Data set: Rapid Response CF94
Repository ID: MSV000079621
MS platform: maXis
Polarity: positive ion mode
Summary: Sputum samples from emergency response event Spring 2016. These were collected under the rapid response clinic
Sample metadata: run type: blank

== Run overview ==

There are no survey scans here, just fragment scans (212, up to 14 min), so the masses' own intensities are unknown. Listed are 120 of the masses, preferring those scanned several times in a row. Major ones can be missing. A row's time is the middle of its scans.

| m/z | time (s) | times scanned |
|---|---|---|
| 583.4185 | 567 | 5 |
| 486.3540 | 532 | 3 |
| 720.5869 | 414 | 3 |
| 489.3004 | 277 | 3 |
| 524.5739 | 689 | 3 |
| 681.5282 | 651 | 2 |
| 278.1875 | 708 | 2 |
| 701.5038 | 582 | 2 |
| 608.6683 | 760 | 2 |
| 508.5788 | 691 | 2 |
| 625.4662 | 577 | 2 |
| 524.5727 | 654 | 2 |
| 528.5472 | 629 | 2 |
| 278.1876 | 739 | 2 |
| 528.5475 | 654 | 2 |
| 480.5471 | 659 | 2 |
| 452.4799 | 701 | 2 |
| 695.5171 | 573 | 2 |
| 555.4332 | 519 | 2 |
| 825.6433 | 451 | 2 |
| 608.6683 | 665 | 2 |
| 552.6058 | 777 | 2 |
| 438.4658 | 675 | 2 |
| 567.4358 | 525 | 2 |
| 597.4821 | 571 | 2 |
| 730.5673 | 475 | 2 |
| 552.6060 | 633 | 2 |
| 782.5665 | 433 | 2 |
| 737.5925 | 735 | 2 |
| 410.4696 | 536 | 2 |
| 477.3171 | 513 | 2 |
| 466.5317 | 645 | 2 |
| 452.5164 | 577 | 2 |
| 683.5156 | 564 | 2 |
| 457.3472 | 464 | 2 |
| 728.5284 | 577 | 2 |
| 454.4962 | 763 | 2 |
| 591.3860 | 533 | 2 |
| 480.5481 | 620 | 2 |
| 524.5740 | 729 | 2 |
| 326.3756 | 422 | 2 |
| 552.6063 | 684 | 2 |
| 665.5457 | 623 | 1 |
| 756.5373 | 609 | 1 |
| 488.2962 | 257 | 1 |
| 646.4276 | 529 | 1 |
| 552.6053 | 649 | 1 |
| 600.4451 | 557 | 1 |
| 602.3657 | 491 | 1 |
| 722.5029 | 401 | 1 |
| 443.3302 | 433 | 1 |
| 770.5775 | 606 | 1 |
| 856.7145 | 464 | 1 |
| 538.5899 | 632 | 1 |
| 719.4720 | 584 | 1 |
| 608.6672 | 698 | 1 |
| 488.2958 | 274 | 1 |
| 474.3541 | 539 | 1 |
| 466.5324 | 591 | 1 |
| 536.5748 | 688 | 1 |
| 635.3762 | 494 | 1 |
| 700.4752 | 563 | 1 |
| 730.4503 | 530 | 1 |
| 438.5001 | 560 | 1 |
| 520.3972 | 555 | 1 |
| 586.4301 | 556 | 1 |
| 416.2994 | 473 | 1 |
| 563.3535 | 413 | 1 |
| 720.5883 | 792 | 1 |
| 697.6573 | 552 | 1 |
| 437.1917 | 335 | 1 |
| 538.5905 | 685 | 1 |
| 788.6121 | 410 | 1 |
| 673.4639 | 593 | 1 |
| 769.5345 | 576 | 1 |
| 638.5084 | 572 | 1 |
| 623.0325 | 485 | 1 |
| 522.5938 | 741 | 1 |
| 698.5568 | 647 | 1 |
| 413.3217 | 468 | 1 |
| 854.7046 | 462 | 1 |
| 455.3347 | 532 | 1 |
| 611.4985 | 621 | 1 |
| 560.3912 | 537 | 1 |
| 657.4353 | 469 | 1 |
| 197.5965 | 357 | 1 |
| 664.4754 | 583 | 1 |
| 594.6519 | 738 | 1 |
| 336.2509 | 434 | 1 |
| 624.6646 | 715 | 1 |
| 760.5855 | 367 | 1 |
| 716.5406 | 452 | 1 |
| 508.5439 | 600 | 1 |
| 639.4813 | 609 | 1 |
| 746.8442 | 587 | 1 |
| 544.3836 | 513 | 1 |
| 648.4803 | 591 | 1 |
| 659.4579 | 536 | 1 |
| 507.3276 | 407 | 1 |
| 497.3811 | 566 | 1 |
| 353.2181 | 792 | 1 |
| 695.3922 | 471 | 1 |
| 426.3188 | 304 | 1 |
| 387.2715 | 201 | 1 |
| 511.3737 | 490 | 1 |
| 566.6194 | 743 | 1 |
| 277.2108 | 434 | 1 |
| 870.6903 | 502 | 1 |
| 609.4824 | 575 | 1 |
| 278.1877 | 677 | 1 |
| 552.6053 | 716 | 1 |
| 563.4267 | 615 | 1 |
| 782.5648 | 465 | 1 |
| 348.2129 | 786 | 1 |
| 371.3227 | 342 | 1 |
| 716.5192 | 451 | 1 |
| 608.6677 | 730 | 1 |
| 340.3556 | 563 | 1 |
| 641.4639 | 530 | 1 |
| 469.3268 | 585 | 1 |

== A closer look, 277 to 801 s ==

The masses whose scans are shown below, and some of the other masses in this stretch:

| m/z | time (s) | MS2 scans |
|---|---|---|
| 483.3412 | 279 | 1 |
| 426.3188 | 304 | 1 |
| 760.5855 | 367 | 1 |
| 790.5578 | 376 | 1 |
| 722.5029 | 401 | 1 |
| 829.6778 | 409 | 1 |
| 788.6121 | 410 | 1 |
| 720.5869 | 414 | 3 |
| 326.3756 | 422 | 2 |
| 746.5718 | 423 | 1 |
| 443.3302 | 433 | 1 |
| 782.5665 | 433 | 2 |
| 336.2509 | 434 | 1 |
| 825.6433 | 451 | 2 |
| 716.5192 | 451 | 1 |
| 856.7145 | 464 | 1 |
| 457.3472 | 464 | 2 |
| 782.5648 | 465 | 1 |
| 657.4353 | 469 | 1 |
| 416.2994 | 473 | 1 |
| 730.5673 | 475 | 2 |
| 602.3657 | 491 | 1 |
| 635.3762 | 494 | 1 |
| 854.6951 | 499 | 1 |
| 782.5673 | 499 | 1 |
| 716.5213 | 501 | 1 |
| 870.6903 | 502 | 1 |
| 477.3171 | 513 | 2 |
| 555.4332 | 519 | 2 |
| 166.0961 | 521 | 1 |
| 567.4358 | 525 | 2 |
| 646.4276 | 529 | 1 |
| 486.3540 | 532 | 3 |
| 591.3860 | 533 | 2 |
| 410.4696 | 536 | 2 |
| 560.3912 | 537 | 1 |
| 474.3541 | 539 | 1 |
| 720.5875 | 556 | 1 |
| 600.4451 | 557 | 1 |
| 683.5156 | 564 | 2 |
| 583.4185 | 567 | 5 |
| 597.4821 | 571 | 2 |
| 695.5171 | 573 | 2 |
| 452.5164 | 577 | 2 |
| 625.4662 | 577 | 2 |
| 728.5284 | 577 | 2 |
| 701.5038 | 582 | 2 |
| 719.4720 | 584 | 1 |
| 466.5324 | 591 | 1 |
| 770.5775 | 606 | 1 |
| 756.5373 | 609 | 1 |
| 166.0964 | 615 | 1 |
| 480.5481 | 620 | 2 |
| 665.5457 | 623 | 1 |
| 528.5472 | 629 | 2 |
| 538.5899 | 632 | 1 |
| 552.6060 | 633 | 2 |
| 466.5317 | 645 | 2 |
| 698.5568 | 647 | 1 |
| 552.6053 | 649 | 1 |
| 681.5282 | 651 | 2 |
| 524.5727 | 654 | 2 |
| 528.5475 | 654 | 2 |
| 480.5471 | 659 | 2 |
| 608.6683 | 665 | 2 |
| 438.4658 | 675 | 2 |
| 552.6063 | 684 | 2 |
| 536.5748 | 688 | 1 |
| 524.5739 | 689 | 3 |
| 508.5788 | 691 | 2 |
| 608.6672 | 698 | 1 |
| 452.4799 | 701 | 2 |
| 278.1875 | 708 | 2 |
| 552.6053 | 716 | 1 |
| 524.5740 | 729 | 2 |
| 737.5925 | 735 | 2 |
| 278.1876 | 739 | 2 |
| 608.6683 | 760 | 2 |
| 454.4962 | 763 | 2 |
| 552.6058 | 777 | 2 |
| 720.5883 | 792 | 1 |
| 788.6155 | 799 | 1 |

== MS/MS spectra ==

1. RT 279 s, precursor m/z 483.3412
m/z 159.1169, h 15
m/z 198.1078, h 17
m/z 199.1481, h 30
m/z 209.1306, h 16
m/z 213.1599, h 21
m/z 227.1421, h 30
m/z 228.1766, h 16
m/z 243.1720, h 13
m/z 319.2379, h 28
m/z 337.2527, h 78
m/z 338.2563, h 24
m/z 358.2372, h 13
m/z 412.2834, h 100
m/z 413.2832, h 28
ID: [M+NH4]+ of C26H43NO6; probably glycocholic acid, CC(CCC(=O)NCC(=O)O)C1CCC2C3C(O)CC4CC(O)CCC4(C)C3CC(O)C12C or a near isomer. Class: Steroids and steroid derivatives.
Fragment ions:
  412.2834 C26H38NO3+
  337.2527 C24H33O+
  319.2379 C19H31N2O2+
  227.1421 C16H19O+
  213.1599 C11H21N2O2+
  199.1481 C15H19+
  159.1169 C12H15+
Possible structures for C26H43NO6 [M+NH4]+ (probability):
  glycocholic acid, CC(CCC(=O)NCC(=O)O)C1CCC2C3C(O)CC4CC(O)CCC4(C)C3CC(O)C12C 0.23
  CC(CCC(=O)NCC(=O)O)C1CCC2C3CC(O)C4CC(O)CCC4(C)C3CC(O)C12C 0.11
  CC(CCC(=O)NCC(=O)O)C1CCC2C3CC(O)C4C(O)CCCC4(C)C3CC(O)C12C 0.10
  CC(CCC(=O)NCOC=O)C1CCC2C3C(O)CC4CC(O)CCC4(C)C3CC(O)C12C 0.05
  glycohyocholic acid, CC(CCC(=O)NCC(=O)O)C1CCC2C3C(O)C(O)C4CC(O)CCC4(C)C3CCC12C 0.05
  none of these 0.46

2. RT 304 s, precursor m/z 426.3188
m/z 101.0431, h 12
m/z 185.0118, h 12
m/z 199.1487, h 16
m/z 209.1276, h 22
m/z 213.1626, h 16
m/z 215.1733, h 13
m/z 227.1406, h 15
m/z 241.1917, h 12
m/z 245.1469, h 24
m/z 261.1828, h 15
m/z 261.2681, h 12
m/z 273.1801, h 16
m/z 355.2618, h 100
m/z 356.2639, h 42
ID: [M+NH4]+ of C24H40O5; probably cholic acid, CC(CCC(=O)O)C1CCC2C3C(O)CC4CC(O)CCC4(C)C3CC(O)C12C or a near isomer.

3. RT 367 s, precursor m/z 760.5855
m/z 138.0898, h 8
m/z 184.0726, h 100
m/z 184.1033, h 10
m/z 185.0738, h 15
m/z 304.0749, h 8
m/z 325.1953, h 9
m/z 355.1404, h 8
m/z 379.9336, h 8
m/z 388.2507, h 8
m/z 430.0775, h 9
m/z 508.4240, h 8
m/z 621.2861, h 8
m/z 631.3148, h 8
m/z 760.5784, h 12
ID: Likely the lipid PC 34:1 (C42H82NO8P, [M+H]+).
Fragment ions:
  760.5784 precursor
  325.1953 C25H25+
  184.0726 C5H15NO4P+

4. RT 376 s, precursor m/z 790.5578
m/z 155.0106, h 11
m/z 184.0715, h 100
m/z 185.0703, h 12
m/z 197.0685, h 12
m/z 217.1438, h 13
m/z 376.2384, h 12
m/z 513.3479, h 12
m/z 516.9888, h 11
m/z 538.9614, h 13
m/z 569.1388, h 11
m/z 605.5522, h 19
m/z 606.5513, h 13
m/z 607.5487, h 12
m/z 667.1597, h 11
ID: Best ion formula, uncertain: C42H81NO10P+.

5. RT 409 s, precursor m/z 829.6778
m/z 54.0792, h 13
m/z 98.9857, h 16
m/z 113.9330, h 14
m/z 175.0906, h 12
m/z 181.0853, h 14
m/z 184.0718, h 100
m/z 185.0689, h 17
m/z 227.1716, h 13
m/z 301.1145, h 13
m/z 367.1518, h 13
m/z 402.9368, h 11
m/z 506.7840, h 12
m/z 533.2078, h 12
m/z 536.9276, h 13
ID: Best ion formula, uncertain: C47H94N2O7P+.

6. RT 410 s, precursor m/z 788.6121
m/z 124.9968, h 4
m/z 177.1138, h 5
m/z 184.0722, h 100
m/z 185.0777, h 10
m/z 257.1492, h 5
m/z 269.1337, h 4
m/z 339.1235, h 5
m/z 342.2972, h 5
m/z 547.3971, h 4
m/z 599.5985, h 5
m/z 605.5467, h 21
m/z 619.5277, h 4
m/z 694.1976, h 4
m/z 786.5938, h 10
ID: Best ion formula, uncertain: C44H87NO8P+.
Fragment ions:
  619.5277 C39H71O5+
  599.5985 C38H79O4+
  269.1337 C21H17+

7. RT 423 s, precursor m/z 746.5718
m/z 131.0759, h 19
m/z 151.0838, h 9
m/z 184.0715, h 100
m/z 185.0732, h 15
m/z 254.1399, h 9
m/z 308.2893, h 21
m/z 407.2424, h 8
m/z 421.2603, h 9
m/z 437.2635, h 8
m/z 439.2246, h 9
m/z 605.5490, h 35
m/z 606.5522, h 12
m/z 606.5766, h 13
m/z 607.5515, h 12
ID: Best ion formula, uncertain: C41H81NO8P+.

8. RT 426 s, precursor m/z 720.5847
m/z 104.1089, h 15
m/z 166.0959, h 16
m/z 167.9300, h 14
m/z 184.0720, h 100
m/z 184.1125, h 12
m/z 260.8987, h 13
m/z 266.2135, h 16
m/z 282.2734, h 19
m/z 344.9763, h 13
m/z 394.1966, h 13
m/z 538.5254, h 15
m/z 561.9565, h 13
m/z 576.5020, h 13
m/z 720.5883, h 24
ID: Best ion formula, uncertain: C40H83NO7P+.

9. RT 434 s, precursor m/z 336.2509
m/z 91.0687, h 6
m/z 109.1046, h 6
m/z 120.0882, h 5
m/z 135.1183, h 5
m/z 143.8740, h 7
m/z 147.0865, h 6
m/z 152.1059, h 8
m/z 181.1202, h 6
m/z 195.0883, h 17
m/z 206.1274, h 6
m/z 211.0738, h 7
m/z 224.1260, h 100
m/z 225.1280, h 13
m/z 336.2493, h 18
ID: Best ion formula, uncertain: C20H34NO3+.

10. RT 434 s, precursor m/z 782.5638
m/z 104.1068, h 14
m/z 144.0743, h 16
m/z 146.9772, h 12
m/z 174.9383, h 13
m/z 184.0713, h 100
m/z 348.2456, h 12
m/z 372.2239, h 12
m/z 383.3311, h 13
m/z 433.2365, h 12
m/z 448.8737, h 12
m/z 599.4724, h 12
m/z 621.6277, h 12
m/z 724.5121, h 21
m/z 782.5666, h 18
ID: Best ion formula, uncertain: C44H81NO8P+.

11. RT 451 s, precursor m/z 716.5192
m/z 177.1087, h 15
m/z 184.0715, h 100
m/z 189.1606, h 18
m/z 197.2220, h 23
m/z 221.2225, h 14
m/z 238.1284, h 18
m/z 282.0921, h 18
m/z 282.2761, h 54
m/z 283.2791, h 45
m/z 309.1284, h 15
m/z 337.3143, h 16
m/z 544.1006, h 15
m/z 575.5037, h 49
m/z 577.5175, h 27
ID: Best ion formula, uncertain: C39H75NO8P+.

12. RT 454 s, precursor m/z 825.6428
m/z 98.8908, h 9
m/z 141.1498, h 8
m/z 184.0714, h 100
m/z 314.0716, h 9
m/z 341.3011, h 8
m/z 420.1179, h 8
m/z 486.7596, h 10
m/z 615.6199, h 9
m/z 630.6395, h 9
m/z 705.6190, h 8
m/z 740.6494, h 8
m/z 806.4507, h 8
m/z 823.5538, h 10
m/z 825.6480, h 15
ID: Best ion formula, uncertain: C47H90N2O7P+.

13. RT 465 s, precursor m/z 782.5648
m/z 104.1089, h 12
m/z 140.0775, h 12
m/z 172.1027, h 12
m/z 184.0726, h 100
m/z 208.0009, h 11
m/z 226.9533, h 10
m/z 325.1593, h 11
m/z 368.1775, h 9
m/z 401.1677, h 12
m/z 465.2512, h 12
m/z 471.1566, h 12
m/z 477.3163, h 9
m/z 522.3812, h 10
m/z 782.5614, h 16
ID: Ion C44H81NO8P+, likely [M+H]+ of C44H80NO8P; structure open.
Fragment ions:
  782.5614 precursor
  325.1593 C24H21O+
  208.0009 C5H7NO6P+
  184.0726 C5H15NO4P+

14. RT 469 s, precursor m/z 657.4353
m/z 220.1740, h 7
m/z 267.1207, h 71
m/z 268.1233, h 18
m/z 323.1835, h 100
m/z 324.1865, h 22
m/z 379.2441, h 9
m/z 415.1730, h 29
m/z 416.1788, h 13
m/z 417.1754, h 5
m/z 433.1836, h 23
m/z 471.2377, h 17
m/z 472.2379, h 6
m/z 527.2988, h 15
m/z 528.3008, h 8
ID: Ion formula C39H61O8+; adduct and structure open.

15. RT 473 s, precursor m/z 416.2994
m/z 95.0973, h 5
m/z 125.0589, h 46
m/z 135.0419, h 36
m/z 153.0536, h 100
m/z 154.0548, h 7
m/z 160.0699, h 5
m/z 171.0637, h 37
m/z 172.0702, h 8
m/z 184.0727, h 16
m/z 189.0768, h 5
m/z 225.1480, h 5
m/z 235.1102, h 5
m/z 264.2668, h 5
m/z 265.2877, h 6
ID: [M+NH4]+ of C23H34N4O2; a weak lead is BP1.4979, COCCC(=O)NC1CCC(CCN2CCN(c3cccc(C#N)c3)CC2)CC1 or something close to it.
Fragment ions:
  189.0768 C9H9N4O+
  153.0536 C6H7N3O2+•
  135.0419 C6H5N3O+•
  125.0589 C7H9O2+
Possible structures for C23H34N4O2 [M+NH4]+ (probability):
  BP1.4979, COCCC(=O)NC1CCC(CCN2CCN(c3cccc(C#N)c3)CC2)CC1 0.43
  none of these 0.57

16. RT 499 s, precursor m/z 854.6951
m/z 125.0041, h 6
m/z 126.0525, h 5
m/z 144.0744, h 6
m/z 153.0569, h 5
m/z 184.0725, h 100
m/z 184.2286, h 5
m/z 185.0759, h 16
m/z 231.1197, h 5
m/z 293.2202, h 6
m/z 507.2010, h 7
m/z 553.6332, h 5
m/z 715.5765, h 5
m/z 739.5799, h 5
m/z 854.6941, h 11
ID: Best ion formula, uncertain: C50H97NO7P+.
Fragment ions:
  854.6941 precursor
  184.0725 C5H15NO4P+

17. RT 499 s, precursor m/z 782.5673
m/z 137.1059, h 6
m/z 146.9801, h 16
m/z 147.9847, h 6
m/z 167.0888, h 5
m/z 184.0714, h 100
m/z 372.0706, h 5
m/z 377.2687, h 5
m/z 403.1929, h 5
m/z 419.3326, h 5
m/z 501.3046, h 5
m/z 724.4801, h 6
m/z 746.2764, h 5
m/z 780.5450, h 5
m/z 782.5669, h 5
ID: Best ion formula, uncertain: C44H81NO8P+.

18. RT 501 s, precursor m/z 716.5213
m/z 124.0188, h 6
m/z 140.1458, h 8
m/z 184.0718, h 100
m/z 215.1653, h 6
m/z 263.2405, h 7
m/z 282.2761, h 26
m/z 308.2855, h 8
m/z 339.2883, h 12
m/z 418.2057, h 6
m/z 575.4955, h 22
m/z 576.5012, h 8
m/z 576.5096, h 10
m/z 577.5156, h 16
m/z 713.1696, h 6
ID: Best ion formula, uncertain: C39H75NO8P+.

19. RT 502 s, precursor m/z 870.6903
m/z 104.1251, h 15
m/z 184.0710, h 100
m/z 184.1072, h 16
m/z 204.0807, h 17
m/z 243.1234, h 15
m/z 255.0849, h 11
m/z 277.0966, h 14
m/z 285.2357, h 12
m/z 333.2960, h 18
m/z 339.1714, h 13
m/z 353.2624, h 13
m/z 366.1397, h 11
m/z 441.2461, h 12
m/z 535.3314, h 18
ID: Best ion formula, uncertain: C50H97NO8P+.

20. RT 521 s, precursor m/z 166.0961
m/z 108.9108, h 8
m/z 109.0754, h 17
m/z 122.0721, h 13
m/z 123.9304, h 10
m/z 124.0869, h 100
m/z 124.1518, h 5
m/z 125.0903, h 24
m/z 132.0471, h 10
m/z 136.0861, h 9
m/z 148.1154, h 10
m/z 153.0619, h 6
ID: Best ion formula, uncertain: C8H12N3O+. This scan alone may not settle the call.
Fragment ions:
  136.0861 C7H10N3+ loss of CH2O
  124.0869 C6H10N3+ loss of C2H2O
  122.0721 C6H8N3+ loss of C2H4O
  109.0754 C6H9N2+ loss of C2H3NO

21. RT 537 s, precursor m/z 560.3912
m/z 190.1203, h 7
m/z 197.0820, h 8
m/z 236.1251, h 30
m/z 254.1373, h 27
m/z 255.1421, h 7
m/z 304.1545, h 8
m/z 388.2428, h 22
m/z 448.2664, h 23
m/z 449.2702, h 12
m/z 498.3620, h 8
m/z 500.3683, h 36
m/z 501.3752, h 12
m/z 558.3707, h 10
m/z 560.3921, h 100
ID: Ion C31H55NNaO6+, likely [M+Na]+ of C31H55NO6; structure open.

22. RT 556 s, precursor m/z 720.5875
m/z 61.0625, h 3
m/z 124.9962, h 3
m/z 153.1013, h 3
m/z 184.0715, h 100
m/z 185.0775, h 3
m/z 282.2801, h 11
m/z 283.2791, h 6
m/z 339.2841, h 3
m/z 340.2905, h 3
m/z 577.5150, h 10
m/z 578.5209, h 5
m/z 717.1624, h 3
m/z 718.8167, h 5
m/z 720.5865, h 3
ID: Ion formula C40H83NO7P+; adduct and structure open.

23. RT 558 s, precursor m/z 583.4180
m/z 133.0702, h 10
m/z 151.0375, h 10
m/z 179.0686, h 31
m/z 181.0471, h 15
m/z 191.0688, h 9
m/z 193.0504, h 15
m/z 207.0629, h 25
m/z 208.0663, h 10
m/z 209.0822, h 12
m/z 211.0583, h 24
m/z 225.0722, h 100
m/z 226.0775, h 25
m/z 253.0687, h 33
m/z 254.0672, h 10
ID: Best ion formula, uncertain: C33H59O8+. This ion alone may not settle the call.

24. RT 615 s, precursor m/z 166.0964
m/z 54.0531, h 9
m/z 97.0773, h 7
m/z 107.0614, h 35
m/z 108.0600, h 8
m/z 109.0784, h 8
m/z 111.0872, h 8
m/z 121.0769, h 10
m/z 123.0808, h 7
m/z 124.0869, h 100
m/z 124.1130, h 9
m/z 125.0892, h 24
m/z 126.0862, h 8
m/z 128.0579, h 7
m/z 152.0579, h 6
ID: Ion C8H12N3O+, likely [M+H]+ of C8H11N3O; structure open. This scan alone may not settle the call.
Fragment ions:
  124.0869 C6H10N3+ loss of C2H2O
  121.0769 C7H9N2+ loss of CH3NO

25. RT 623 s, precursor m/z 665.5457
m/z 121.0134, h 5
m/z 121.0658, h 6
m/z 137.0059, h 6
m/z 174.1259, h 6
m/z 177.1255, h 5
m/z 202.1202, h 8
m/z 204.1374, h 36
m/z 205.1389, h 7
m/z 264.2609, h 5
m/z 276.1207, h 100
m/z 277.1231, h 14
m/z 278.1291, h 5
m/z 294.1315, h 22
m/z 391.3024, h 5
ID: Best ion formula, uncertain: C39H73N2O6+.

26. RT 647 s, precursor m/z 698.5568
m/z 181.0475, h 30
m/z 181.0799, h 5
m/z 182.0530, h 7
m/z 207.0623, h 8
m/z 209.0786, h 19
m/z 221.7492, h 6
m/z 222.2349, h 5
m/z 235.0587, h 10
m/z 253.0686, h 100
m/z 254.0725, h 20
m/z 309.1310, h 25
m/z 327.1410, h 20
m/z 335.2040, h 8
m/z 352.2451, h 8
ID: Best ion formula, uncertain: C40H76NO8+.

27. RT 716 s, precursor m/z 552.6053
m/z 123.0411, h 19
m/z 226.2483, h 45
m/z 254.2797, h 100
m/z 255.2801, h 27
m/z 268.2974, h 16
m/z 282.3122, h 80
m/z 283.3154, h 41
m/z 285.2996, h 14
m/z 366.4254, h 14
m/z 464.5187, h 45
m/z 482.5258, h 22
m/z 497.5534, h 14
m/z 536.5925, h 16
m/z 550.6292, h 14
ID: Best ion formula, uncertain: C37H78NO+. This scan alone may not settle the call. Much of the strong signal is not assigned to this ion.

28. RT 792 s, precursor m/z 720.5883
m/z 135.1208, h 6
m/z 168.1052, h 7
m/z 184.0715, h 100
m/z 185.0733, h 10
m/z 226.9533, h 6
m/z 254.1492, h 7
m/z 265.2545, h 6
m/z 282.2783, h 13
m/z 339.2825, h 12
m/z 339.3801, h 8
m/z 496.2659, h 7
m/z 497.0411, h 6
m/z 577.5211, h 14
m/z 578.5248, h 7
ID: Ion formula C40H83NO7P+; adduct and structure open.

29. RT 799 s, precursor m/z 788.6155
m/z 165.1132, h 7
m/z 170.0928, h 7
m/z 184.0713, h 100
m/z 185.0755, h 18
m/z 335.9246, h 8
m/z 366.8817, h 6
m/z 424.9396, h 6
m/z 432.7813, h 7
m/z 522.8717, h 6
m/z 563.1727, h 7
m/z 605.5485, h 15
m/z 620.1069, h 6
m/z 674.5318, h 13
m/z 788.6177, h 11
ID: Ion formula C44H87NO8P+; adduct and structure open.

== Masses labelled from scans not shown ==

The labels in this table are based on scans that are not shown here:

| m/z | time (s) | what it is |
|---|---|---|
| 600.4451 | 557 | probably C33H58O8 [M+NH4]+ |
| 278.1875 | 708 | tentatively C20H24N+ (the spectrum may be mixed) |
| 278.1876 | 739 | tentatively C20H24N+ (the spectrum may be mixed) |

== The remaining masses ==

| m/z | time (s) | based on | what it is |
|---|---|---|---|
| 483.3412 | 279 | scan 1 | likely glycocholic acid or an isomer, C26H43NO6 [M+NH4]+ |
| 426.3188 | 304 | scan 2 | likely cholic acid or an isomer, C24H40O5 [M+NH4]+ |
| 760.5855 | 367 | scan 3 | likely PC 34:1, C42H82NO8P [M+H]+ |
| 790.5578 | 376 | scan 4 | tentatively C42H81NO10P+ |
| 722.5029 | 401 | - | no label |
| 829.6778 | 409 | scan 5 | tentatively C47H94N2O7P+ |
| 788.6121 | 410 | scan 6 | tentatively C44H87NO8P+ |
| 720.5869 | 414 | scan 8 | tentatively C40H83NO7P+ |
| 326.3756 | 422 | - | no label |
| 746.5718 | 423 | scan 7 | tentatively C41H81NO8P+ |
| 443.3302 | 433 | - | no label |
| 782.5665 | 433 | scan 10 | tentatively C44H81NO8P+ |
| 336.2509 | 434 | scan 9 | tentatively C20H34NO3+ |
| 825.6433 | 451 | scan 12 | tentatively C47H90N2O7P+ |
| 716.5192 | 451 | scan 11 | tentatively C39H75NO8P+ |
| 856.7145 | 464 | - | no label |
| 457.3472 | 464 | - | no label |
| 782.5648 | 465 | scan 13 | probably C44H80NO8P [M+H]+ |
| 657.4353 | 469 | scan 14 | probably C39H61O8+ |
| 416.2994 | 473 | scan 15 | tentatively BP1.4979 or an isomer, C23H34N4O2 [M+NH4]+ |
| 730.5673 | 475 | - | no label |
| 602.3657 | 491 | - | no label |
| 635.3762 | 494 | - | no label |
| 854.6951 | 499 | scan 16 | tentatively C50H97NO7P+ |
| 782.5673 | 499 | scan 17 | tentatively C44H81NO8P+ |
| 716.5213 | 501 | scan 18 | tentatively C39H75NO8P+ |
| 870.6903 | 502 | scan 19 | tentatively C50H97NO8P+ |
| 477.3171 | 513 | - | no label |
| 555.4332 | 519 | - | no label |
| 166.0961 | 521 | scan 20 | tentatively C8H12N3O+ |
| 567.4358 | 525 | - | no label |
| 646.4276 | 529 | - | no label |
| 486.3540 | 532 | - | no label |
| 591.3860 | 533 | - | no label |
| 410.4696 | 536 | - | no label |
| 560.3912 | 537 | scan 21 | probably C31H55NO6 [M+Na]+ |
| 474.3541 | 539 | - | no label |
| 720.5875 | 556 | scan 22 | probably C40H83NO7P+ |
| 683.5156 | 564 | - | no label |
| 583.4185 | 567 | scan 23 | tentatively C33H59O8+ |
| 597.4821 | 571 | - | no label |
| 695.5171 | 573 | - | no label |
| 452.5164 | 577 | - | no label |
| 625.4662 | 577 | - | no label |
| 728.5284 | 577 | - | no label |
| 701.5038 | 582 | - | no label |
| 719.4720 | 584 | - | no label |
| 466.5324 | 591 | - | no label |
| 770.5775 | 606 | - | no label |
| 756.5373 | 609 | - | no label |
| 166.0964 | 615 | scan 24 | probably C8H11N3O [M+H]+ |
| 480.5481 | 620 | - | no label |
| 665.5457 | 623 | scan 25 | tentatively C39H73N2O6+ |
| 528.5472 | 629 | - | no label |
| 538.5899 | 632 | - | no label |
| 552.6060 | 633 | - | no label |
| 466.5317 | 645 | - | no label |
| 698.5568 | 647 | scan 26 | tentatively C40H76NO8+ |
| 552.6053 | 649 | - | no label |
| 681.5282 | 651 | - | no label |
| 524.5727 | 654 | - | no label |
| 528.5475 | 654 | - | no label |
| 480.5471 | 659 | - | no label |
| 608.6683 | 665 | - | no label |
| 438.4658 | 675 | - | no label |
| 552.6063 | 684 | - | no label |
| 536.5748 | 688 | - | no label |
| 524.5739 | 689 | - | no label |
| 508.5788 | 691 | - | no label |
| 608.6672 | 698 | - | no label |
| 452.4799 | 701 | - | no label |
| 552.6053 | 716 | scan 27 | tentatively C37H78NO+ (the spectrum may be mixed) |
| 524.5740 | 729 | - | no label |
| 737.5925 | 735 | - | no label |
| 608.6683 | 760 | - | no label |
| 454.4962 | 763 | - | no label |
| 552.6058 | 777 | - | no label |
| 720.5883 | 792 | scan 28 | probably C40H83NO7P+ |
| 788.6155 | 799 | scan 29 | probably C44H87NO8P+ |